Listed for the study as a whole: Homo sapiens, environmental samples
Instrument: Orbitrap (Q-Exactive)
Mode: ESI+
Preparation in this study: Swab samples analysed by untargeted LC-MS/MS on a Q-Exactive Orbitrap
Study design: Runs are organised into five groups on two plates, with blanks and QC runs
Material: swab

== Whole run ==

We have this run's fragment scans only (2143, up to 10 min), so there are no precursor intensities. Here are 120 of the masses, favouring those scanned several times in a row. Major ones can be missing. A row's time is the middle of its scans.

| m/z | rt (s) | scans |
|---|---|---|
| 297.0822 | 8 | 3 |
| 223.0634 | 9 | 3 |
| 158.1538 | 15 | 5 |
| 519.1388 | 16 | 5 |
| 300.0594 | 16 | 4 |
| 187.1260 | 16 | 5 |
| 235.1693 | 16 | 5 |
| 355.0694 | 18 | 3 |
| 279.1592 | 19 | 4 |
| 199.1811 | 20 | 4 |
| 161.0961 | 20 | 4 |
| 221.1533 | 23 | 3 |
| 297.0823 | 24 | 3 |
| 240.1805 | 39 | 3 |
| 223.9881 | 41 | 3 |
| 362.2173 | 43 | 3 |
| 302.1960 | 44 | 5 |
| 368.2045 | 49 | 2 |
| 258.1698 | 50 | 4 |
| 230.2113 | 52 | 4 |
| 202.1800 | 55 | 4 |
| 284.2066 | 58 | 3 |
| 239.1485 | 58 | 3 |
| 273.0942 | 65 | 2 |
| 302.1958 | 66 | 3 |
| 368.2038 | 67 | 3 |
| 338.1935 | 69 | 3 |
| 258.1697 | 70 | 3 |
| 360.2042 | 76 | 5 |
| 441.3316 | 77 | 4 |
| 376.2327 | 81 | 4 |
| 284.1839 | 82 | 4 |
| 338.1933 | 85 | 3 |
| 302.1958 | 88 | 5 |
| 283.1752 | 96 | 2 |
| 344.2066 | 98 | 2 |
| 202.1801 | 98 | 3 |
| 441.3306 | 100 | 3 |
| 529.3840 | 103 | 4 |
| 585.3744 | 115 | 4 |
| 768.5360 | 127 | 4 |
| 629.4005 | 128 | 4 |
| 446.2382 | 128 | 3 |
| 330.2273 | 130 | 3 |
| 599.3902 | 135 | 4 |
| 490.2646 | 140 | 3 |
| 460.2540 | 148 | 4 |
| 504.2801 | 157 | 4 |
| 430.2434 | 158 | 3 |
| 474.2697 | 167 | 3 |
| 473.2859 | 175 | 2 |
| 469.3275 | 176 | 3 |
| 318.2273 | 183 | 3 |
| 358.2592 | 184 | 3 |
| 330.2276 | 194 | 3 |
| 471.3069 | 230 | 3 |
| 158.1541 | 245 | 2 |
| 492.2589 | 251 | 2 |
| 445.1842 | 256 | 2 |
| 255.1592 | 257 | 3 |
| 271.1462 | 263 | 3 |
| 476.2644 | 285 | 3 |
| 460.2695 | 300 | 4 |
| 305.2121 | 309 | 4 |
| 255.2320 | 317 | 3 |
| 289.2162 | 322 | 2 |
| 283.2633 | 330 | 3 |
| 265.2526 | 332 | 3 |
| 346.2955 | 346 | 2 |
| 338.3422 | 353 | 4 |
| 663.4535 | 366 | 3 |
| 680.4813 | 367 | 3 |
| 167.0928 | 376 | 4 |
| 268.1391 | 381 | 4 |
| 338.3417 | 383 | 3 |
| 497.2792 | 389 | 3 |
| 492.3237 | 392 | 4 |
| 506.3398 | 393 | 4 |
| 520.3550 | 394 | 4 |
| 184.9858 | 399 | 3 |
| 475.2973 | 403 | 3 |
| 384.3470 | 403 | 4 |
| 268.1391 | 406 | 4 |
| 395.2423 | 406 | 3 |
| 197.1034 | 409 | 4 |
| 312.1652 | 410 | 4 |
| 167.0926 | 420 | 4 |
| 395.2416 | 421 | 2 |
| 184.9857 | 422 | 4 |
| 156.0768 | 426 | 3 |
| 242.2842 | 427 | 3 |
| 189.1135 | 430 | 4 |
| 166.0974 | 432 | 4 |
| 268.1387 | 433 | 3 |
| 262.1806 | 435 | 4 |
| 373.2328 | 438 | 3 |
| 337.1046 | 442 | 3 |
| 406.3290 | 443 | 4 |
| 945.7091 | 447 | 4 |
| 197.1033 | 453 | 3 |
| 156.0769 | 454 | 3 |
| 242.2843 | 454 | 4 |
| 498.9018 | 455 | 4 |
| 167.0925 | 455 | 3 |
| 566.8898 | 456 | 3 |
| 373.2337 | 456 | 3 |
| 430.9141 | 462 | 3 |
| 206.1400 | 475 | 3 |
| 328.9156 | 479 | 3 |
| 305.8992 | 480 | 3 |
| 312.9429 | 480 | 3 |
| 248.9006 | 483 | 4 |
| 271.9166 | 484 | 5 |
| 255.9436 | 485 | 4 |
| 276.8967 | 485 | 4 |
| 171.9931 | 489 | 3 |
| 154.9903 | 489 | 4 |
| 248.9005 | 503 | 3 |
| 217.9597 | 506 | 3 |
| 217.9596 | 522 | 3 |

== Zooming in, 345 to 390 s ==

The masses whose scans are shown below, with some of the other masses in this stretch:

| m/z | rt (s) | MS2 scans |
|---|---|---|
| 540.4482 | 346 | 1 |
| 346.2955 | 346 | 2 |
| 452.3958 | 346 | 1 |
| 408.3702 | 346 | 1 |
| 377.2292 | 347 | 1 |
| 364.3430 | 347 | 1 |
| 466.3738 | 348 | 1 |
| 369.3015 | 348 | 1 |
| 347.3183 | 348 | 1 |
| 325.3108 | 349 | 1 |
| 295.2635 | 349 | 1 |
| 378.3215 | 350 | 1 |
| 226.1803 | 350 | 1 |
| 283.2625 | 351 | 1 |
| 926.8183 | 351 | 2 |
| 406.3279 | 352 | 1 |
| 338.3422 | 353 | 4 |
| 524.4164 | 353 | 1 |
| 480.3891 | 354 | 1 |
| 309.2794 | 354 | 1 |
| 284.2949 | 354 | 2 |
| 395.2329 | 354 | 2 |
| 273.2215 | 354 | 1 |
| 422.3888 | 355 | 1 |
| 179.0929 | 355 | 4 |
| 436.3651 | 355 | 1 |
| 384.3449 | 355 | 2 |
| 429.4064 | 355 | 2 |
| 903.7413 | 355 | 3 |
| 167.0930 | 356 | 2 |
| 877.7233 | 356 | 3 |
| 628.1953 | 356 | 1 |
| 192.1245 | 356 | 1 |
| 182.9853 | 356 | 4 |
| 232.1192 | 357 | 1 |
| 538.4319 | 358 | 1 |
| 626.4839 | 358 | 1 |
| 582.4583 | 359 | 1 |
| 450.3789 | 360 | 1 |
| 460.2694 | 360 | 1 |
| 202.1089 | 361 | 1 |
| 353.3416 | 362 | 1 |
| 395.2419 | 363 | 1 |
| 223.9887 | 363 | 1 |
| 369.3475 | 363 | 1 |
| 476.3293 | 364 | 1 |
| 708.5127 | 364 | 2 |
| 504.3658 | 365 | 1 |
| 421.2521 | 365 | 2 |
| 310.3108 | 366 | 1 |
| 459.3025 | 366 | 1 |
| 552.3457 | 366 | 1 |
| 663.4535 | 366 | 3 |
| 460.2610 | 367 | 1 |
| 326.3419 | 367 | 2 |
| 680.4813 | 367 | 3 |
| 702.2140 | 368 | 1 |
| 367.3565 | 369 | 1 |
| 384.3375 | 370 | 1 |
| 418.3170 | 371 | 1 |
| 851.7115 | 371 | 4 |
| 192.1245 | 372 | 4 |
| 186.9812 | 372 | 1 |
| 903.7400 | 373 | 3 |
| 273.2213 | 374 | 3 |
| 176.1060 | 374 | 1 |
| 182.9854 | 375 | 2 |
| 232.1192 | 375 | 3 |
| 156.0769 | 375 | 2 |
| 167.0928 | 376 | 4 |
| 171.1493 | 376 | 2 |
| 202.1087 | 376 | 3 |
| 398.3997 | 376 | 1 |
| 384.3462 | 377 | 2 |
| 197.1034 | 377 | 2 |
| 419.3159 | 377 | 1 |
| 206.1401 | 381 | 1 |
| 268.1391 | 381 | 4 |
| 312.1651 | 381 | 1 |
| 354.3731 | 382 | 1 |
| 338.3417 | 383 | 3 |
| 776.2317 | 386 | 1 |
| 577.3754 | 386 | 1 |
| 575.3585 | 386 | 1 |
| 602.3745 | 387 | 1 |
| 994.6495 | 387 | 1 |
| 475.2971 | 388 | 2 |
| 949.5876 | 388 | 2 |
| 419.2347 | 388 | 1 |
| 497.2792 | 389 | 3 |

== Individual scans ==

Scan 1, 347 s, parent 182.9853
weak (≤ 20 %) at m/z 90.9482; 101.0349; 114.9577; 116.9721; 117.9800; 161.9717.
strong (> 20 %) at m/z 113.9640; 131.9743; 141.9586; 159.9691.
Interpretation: Likely inorganic or metal-containing ion.

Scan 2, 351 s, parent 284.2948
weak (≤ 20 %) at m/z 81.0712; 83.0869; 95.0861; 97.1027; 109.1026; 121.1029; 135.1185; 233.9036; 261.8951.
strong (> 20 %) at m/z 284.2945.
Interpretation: Tentative composition C18H38NO+. This scan alone may not settle the call.

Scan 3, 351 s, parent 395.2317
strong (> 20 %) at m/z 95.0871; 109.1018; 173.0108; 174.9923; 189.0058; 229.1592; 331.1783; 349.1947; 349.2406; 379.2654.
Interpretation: Reads as calcium adduct ion (CaC18H35N4O3+).

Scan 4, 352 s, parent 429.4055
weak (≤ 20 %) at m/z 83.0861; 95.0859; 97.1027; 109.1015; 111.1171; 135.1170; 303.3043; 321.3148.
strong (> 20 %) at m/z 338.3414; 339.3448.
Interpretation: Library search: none. Formula candidates: C25H53N2O3+, score 0.46. Low-mass fragments fit 135.1170 C10H15+, 111.1171 C8H15+, 109.1015 C8H13+, 95.0859 C7H11+, 83.0861 C6H11+.

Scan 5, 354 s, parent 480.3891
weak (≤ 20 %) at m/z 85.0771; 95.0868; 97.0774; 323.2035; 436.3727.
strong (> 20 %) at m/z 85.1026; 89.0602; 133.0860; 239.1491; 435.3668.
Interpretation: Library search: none. Formula candidates: C25H54NO7+, score 0.28. Low-mass fragments fit 89.0602 C4H9O2+. Commonly read as 89.0602 (polyethylene glycol unit), though other structures fit.

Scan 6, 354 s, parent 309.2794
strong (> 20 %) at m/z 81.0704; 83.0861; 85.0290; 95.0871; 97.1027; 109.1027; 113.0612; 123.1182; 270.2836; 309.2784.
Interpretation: The ion is C20H37O2+. This scan alone may not settle the call.

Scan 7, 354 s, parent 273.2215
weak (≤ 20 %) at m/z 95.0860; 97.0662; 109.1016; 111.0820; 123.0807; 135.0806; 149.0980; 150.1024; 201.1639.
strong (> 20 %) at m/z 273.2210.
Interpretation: Tentative composition C19H29O+. This scan alone may not settle the call.

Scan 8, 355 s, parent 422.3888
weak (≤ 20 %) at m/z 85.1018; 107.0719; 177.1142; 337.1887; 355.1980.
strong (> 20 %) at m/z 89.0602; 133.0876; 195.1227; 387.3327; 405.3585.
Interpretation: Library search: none. No confident formula. Low-mass fragments fit 89.0602 C4H9O2+, 85.1018 C6H13+. Commonly read as 89.0602 (polyethylene glycol unit), though other structures fit.

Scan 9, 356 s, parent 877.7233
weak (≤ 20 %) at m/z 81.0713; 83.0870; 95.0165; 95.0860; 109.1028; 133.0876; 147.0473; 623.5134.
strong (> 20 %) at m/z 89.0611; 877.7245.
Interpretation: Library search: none. No confident formula. Low-mass fragments fit 95.0860 C7H11+.

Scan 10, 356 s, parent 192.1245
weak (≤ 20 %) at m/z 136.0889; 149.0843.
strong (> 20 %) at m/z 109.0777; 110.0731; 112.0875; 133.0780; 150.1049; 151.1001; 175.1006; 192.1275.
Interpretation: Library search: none. No confident formula.

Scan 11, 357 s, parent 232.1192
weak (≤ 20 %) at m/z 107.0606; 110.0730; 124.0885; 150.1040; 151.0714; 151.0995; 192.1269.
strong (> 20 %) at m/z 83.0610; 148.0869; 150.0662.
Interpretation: Tentative composition C11H14N5O+. This spectrum alone may not be enough to confirm it.
Peak assignments: 150.0662 C7H8N3O+ (C4H6N2 lost); 148.0869 C8H10N3+ (C3H4N2O lost); 107.0606 C6H7N2+ (C5H7N3O lost); 83.0610 C4H7N2+ (C7H7N3O lost)

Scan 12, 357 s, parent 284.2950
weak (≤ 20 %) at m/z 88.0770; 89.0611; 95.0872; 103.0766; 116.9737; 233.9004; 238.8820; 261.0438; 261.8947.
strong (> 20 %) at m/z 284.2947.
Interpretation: Tentative composition C18H38NO+.

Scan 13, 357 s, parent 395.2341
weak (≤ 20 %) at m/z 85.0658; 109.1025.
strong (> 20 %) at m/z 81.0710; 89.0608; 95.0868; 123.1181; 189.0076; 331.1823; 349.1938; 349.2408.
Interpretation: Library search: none. No confident formula. Neutral losses: C2H6O to 349.1938. Low-mass fragments fit 85.0658 C5H9O+.

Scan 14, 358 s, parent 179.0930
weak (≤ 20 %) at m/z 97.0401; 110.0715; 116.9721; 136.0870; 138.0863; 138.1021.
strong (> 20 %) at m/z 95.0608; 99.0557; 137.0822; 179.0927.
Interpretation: Likely formula C8H10N4O ([M+H]+, ion C8H11N4O+).
Peak assignments: 179.0927 C8H11N4O+ precursor; 137.0822 C6H9N4+ (C2H2O lost); 136.0870 C7H10N3+ (HNCO lost); 110.0715 C5H8N3+ (C3H3NO lost); 99.0557 C4H7N2O+ (C4H4N2 lost); 97.0401 C4H5N2O+ (C4H6N2 lost); 95.0608 C5H7N2+ (C3H4N2O lost)

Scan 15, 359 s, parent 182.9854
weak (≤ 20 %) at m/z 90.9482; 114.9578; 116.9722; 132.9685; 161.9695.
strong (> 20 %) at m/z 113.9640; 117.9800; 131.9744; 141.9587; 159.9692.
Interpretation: Likely inorganic or metal-containing ion.

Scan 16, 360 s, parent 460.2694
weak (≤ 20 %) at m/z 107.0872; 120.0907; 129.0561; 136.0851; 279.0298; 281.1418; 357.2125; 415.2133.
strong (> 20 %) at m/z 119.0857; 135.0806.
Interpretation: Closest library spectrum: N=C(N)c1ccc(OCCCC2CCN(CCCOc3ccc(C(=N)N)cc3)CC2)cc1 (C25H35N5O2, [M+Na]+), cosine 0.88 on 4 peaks; too weak to name it. No confident formula. Low-mass fragments fit 119.0857 C9H11+.

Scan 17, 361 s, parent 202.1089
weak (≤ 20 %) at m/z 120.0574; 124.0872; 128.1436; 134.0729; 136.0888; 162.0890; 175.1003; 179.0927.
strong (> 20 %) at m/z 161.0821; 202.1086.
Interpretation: The ion is C10H12N5+. This scan alone may not settle the call.
Peak assignments: 202.1086 C10H12N5+ precursor; 161.0821 C8H9N4+ (C2H3N lost); 124.0872 C6H10N3+ (C4H2N2 lost)

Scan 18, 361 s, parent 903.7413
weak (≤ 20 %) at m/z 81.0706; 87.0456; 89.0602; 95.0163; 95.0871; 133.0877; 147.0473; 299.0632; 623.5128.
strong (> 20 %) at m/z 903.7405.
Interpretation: The ion is C57H100NaO6+. This scan alone may not settle the call.

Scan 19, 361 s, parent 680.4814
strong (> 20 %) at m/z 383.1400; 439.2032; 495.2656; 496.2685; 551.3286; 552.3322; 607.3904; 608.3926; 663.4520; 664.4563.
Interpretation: Likely Tris(2,4-di-tert-butylphenyl)phosphate, CC(C)(C)c1ccc(OP(=O)(Oc2ccc(C(C)(C)C)cc2C(C)(C)C)Oc2ccc(C(C)(C)C)cc2C(C)(C)C)c(C(C)(C)C)c1 (C42H63O4P, [M+NH4]+).
Peak assignments: 607.3904 C38H56O4P+ (C4H11N lost); 551.3286 C34H48O4P+ (C8H19N lost); 495.2656 C30H40O4P+ (C12H27N lost); 439.2032 C26H32O4P+
Ranked candidates for C42H63O4P [M+NH4]+: Tris(2,4-di-tert-butylphenyl)phosphate, CC(C)(C)c1ccc(OP(=O)(Oc2ccc(C(C)(C)C)cc2C(C)(C)C)Oc2ccc(C(C)(C)C)cc2C(C)(C)C)c(C(C)(C)C)c1, p=86%; none of these, p=14%

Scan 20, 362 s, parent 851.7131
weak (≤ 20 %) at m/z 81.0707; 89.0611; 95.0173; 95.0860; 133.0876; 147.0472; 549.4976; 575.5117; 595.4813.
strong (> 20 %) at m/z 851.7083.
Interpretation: The ion is C53H96NaO6+. This scan alone may not settle the call.

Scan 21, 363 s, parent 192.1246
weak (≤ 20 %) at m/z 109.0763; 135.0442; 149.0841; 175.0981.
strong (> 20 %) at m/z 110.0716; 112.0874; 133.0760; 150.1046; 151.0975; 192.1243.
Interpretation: The ion is C9H14N5+. This scan alone may not settle the call.
Peak assignments: 192.1243 C9H14N5+ precursor; 175.0981 C9H11N4+ (NH3 lost); 151.0975 C7H11N4+ (C2H3N lost); 133.0760 C8H9N2+ (CH5N3 lost); 112.0874 C5H10N3+ (C4H4N2 lost); 110.0716 C5H8N3+ (C4H6N2 lost); 109.0763 C6H9N2+ (C3H5N3 lost)

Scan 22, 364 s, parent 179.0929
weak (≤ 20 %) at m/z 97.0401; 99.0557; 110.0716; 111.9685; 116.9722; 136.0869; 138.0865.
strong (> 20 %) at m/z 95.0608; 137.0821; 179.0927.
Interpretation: Likely formula C8H10N4O ([M+H]+, ion C8H11N4O+).
Peak assignments: 179.0927 C8H11N4O+ precursor; 137.0821 C6H9N4+ (C2H2O lost); 136.0869 C7H10N3+ (HNCO lost); 110.0716 C5H8N3+ (C3H3NO lost); 99.0557 C4H7N2O+ (C4H4N2 lost); 97.0401 C4H5N2O+ (C4H6N2 lost); 95.0608 C5H7N2+ (C3H4N2O lost)

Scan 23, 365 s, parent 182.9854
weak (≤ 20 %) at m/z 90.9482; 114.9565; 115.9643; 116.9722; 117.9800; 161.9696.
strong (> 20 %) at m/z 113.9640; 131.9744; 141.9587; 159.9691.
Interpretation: Likely inorganic or metal-containing ion.

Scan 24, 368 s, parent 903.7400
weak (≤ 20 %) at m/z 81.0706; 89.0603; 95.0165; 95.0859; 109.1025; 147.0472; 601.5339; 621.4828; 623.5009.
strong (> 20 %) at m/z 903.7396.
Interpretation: Likely formula C57H100O6 ([M+Na]+, ion C57H100NaO6+). Class: Glycerolipids. This scan alone may not settle the call.
Peak assignments: 903.7396 C57H100NaO6+ precursor; 623.5009 C39H68NaO4+; 109.1025 C8H13+; 95.0859 C7H11+; 81.0706 C6H9+

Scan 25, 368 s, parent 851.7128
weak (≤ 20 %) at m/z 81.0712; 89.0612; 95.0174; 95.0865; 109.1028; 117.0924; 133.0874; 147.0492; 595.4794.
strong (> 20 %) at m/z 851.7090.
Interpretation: The ion is C53H96NaO6+. This scan alone may not settle the call.

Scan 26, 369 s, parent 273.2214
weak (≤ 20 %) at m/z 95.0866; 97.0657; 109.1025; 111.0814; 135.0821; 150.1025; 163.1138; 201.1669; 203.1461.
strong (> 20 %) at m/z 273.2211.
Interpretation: Likely formula C19H28O ([M+H]+, ion C19H29O+).

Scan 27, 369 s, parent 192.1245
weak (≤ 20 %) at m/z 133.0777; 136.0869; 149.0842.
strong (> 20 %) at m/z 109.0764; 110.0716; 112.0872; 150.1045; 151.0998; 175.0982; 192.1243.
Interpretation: The ion is C9H14N5+. This scan alone may not settle the call.
Peak assignments: 192.1243 C9H14N5+ precursor; 175.0982 C9H11N4+ (NH3 lost); 136.0869 C7H10N3+ (C2H4N2 lost); 112.0872 C5H10N3+ (C4H4N2 lost); 110.0716 C5H8N3+ (C4H6N2 lost); 109.0764 C6H9N2+ (C3H5N3 lost)

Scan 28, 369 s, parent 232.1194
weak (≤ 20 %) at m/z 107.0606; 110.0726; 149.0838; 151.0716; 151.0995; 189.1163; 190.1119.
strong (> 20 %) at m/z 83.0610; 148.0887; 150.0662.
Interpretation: Tentative composition C11H14N5O+. This ion alone may not settle the call.
Peak assignments: 150.0662 C7H8N3O+ (C4H6N2 lost); 107.0606 C6H7N2+ (C5H7N3O lost); 83.0610 C4H7N2+ (C7H7N3O lost)

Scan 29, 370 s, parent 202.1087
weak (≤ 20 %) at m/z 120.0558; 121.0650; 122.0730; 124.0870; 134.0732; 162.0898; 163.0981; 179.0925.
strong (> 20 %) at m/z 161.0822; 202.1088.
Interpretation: The ion is C10H12N5+. This scan alone may not settle the call.
Peak assignments: 202.1088 C10H12N5+ precursor; 163.0981 C8H11N4+ (C2HN lost); 162.0898 C8H10N4+•; 161.0822 C8H9N4+ (C2H3N lost); 124.0870 C6H10N3+ (C4H2N2 lost); 120.0558 C6H6N3+ (C4H6N2 lost)

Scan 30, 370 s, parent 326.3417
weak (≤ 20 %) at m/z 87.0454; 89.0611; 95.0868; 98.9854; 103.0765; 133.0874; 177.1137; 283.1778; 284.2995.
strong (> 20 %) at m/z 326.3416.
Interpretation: The ion is C21H44NO+. This scan alone may not settle the call.

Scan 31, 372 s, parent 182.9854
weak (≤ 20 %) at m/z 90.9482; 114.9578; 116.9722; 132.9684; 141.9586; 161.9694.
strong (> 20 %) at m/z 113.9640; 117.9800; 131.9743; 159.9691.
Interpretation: Likely inorganic or metal-containing ion.

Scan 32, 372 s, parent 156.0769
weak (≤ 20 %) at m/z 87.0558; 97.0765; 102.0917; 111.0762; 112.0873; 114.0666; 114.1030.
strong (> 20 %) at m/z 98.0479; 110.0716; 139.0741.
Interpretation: Likely formula C6H9N3O2 ([M+H]+, ion C6H10N3O2+).
Peak assignments: 139.0741 C6H9N3O+•; 114.0666 C4H8N3O+ (C2H2O lost); 110.0716 C5H8N3+ (CH2O2 lost); 97.0765 C5H9N2+ (CHNO2 lost); 87.0558 C3H7N2O+ (C3H3NO lost)

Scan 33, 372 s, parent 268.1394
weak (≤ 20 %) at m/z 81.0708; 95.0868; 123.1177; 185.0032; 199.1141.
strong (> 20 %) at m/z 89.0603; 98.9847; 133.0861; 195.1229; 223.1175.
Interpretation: Tentative composition C10H22NO7+. This spectrum alone may not be enough to confirm it.
Peak assignments: 223.1175 C9H19O6+ (CH3NO lost); 195.1229 C8H19O5+ (C2H3NO2 lost); 133.0861 C6H13O3+ (C4H9NO4 lost); 89.0603 C4H9O2+ (C6H13NO5 lost); 81.0708 C6H9+

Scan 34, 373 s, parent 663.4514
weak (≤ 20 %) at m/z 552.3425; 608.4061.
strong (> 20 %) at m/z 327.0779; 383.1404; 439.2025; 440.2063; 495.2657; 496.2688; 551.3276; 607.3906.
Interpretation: Comes out with scan 19, and the two masses fit one molecule, C42H63O4P, as [M+NH4]+ there and [M+H]+ here. Likely Tris(2,4-di-tert-butylphenyl)phosphate, CC(C)(C)c1ccc(OP(=O)(Oc2ccc(C(C)(C)C)cc2C(C)(C)C)Oc2ccc(C(C)(C)C)cc2C(C)(C)C)c(C(C)(C)C)c1 (C42H63O4P, [M+H]+).

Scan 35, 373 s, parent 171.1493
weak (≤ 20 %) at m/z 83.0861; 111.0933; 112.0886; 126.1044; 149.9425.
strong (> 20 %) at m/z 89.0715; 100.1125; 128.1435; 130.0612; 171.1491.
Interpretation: Tentative composition C9H19N2O+.
Peak assignments: 171.1491 C9H19N2O+ precursor; 128.1435 C8H18N+ (HNCO lost); 100.1125 C6H14N+ (C3H5NO lost); 89.0715 C3H9N2O+ (C6H10 lost); 83.0861 C6H11+ (C3H8N2O lost)

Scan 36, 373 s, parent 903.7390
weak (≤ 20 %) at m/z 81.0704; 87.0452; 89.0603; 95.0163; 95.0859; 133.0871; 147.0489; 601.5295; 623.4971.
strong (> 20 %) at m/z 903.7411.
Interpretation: Tentative composition C57H100NaO6+. Class: Glycerolipids. This scan alone may not settle the call.
Peak assignments: 903.7411 C57H100NaO6+ precursor; 95.0859 C7H11+; 87.0452 C4H7O2+; 81.0704 C6H9+

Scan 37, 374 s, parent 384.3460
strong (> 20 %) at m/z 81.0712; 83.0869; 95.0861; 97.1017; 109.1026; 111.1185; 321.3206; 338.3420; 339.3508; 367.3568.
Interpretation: Likely formula C23H45NO3 ([M+H]+, ion C23H46NO3+). This scan alone may not settle the call.
Peak assignments: 338.3420 C22H44NO+ (CH2O2 lost); 97.1017 C7H13+; 95.0861 C7H11+

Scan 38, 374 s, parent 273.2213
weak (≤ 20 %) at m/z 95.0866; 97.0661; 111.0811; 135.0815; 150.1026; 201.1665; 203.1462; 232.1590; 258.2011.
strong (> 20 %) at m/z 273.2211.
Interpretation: Likely formula C19H28O ([M+H]+, ion C19H29O+).

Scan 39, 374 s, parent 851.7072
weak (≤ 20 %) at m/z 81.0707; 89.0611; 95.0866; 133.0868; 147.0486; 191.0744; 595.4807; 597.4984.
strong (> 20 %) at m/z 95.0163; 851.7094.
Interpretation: Tentative composition C53H96NaO6+. This scan alone may not settle the call.

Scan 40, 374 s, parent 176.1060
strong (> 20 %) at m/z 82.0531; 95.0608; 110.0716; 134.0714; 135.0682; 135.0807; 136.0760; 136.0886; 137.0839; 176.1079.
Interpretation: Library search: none. No confident formula. Low-mass fragments fit 136.0760 C8H10NO+, 134.0714 C7H8N3+, 110.0716 C5H8N3+. Commonly read as 136.0760 (tyrosine immonium), 110.0716 (histidine immonium), though other structures fit.

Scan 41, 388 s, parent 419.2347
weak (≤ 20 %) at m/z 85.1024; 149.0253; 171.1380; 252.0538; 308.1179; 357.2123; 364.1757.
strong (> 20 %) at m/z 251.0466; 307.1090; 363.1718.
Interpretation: Likely formula C24H35O4P ([M+H]+, ion C24H36O4P+). Class: Organic phosphoric acids and derivatives.
Peak assignments: 363.1718 C20H28O4P+ (C4H8 lost); 307.1090 C16H20O4P+ (C8H16 lost); 251.0466 C12H12O4P+ (C12H24 lost); 85.1024 C6H13+
Ranked candidates for C24H35O4P [M+H]+: CC(C)(C)c1ccc(OP(=O)(O)Oc2ccccc2C(C)(C)C)c(C(C)(C)C)c1, p=22%; CC(C)(C)c1ccc(OP(=O)(O)Oc2ccc(C(C)(C)C)cc2C(C)(C)C)cc1 (in silico), p=5%; none of these, p=73%

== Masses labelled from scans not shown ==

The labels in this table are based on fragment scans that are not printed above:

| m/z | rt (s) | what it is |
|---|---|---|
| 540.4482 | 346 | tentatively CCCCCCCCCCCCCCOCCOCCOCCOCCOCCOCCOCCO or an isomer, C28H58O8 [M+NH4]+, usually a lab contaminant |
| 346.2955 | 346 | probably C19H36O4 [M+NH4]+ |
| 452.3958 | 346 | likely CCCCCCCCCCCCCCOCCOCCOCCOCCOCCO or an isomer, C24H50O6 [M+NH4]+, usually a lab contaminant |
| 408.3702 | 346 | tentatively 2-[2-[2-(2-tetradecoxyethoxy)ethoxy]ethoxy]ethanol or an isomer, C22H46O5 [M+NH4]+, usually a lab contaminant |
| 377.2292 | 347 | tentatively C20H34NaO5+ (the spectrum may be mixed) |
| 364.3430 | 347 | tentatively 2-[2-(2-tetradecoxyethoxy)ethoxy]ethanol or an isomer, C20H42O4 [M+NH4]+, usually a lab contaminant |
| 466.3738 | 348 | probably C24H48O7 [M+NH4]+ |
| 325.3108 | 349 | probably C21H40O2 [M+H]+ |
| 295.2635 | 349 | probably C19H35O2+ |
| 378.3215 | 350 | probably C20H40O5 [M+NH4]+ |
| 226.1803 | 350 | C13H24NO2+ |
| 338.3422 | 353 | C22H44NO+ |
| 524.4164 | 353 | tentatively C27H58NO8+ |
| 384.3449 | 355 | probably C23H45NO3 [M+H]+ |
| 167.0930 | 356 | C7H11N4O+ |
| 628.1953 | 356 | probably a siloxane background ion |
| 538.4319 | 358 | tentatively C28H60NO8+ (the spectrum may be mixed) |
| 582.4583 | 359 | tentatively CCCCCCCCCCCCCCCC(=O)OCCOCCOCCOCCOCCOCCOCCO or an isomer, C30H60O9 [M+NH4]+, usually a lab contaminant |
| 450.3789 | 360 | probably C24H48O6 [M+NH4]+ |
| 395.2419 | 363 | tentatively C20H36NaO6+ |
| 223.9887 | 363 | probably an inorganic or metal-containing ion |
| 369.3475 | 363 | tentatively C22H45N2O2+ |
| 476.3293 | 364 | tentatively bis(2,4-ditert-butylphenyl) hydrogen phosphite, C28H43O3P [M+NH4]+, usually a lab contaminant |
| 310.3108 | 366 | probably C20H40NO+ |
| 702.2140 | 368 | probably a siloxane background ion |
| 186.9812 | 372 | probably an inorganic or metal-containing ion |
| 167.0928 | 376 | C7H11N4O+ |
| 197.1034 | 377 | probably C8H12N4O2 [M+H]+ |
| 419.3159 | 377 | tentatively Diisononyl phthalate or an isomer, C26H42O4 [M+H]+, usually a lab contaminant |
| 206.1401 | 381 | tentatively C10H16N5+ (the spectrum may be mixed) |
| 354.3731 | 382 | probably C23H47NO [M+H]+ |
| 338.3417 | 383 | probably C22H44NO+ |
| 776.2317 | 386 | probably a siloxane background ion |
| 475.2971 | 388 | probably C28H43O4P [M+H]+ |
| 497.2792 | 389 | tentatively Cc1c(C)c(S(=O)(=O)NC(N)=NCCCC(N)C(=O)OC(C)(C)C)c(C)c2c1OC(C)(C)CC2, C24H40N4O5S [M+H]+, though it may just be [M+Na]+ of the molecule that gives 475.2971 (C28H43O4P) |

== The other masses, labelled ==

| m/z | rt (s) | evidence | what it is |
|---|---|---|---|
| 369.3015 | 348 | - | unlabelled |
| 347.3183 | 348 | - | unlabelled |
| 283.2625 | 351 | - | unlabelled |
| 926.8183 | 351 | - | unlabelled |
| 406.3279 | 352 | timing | probably [M+Na]+ of the molecule that gives 384.3449 (C23H45NO3) |
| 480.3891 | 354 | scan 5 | unlabelled |
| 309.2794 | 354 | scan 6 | probably C20H37O2+ |
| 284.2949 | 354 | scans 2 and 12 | tentatively C18H38NO+ |
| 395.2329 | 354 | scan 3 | probably a calcium adduct ion |
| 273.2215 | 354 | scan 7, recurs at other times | tentatively C19H29O+ (perhaps background, or a peak's tail) |
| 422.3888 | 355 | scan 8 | unlabelled |
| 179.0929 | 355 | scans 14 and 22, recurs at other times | probably C8H10N4O [M+H]+ (perhaps background, or a peak's tail) |
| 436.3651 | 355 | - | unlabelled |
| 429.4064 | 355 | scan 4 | unlabelled |
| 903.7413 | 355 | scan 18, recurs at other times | probably C57H100NaO6+ (perhaps background, or a peak's tail) |
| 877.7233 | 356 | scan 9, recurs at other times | unlabelled (perhaps background, or a peak's tail) |
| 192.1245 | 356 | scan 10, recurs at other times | unlabelled (perhaps background, or a peak's tail) |
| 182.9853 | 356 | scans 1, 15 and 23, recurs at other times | probably an inorganic or metal-containing ion (perhaps background, or a peak's tail) |
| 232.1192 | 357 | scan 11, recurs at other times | tentatively C11H14N5O+ (perhaps background, or a peak's tail) |
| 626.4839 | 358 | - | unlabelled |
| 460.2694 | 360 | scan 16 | unlabelled |
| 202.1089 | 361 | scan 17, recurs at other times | probably C10H12N5+ (perhaps background, or a peak's tail) |
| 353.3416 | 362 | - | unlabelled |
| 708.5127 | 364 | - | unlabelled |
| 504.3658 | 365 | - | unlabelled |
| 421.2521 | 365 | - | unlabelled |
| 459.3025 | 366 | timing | probably [M+H]+ of the molecule that gives 476.3293 (C28H43O3P), usually a lab contaminant |
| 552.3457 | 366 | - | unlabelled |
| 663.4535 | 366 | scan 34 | likely Tris(2,4-di-tert-butylphenyl)phosphate, C42H63O4P [M+H]+, usually a lab contaminant |
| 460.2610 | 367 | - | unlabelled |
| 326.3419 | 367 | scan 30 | probably C21H44NO+ |
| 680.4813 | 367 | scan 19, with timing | probably [M+NH4]+ of the molecule that gives 663.4535 (likely Tris(2,4-di-tert-butylphenyl)phosphate), usually a lab contaminant |
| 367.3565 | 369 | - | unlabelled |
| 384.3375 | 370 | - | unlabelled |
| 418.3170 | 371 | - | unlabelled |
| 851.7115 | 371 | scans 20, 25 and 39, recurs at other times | probably C53H96NaO6+ (perhaps background, or a peak's tail) |
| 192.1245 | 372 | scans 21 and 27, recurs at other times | probably C9H14N5+ (perhaps background, or a peak's tail) |
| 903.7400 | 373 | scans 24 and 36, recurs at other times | probably C57H100O6 [M+Na]+ (perhaps background, or a peak's tail) |
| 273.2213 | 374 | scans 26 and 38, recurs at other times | probably C19H28O [M+H]+ (perhaps background, or a peak's tail) |
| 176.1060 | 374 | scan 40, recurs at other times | unlabelled (perhaps background, or a peak's tail) |
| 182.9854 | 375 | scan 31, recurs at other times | probably an inorganic or metal-containing ion (perhaps background, or a peak's tail) |
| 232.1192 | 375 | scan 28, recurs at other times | tentatively C11H14N5O+ (perhaps background, or a peak's tail) |
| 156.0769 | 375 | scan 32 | probably C6H9N3O2 [M+H]+ |
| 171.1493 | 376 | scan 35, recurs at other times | tentatively C9H19N2O+ (perhaps background, or a peak's tail) |
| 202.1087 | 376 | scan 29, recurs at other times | probably C10H12N5+ (perhaps background, or a peak's tail) |
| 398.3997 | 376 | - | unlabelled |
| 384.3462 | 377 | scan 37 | probably C23H45NO3 [M+H]+ |
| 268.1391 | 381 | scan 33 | tentatively C10H22NO7+ |
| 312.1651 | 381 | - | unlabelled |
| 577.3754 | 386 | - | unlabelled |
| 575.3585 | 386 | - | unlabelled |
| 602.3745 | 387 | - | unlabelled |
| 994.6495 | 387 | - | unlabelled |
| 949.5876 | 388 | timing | probably [2M+H]+ of the molecule that gives 475.2971 (C28H43O4P) |
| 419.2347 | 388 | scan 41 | probably C24H35O4P [M+H]+ |

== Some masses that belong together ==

- At 355 s, 2 masses probably come from one molecule, C23H45NO3: 384.3449 [M+H]+ and 406.3279 [M+Na]+.
- At 364 s, 2 masses probably come from one molecule, tentatively bis(2,4-ditert-butylphenyl) hydrogen phosphite (C28H43O3P), usually a lab contaminant: 476.3293 [M+NH4]+ and 459.3025 [M+H]+.
- At 366 s, 2 masses probably come from one molecule, likely Tris(2,4-di-tert-butylphenyl)phosphate (C42H63O4P), usually a lab contaminant: 663.4535 [M+H]+ and 680.4813 [M+NH4]+.
- At 388 s, 2 masses probably come from one molecule, C28H43O4P: 475.2971 [M+H]+ and 949.5876 [2M+H]+.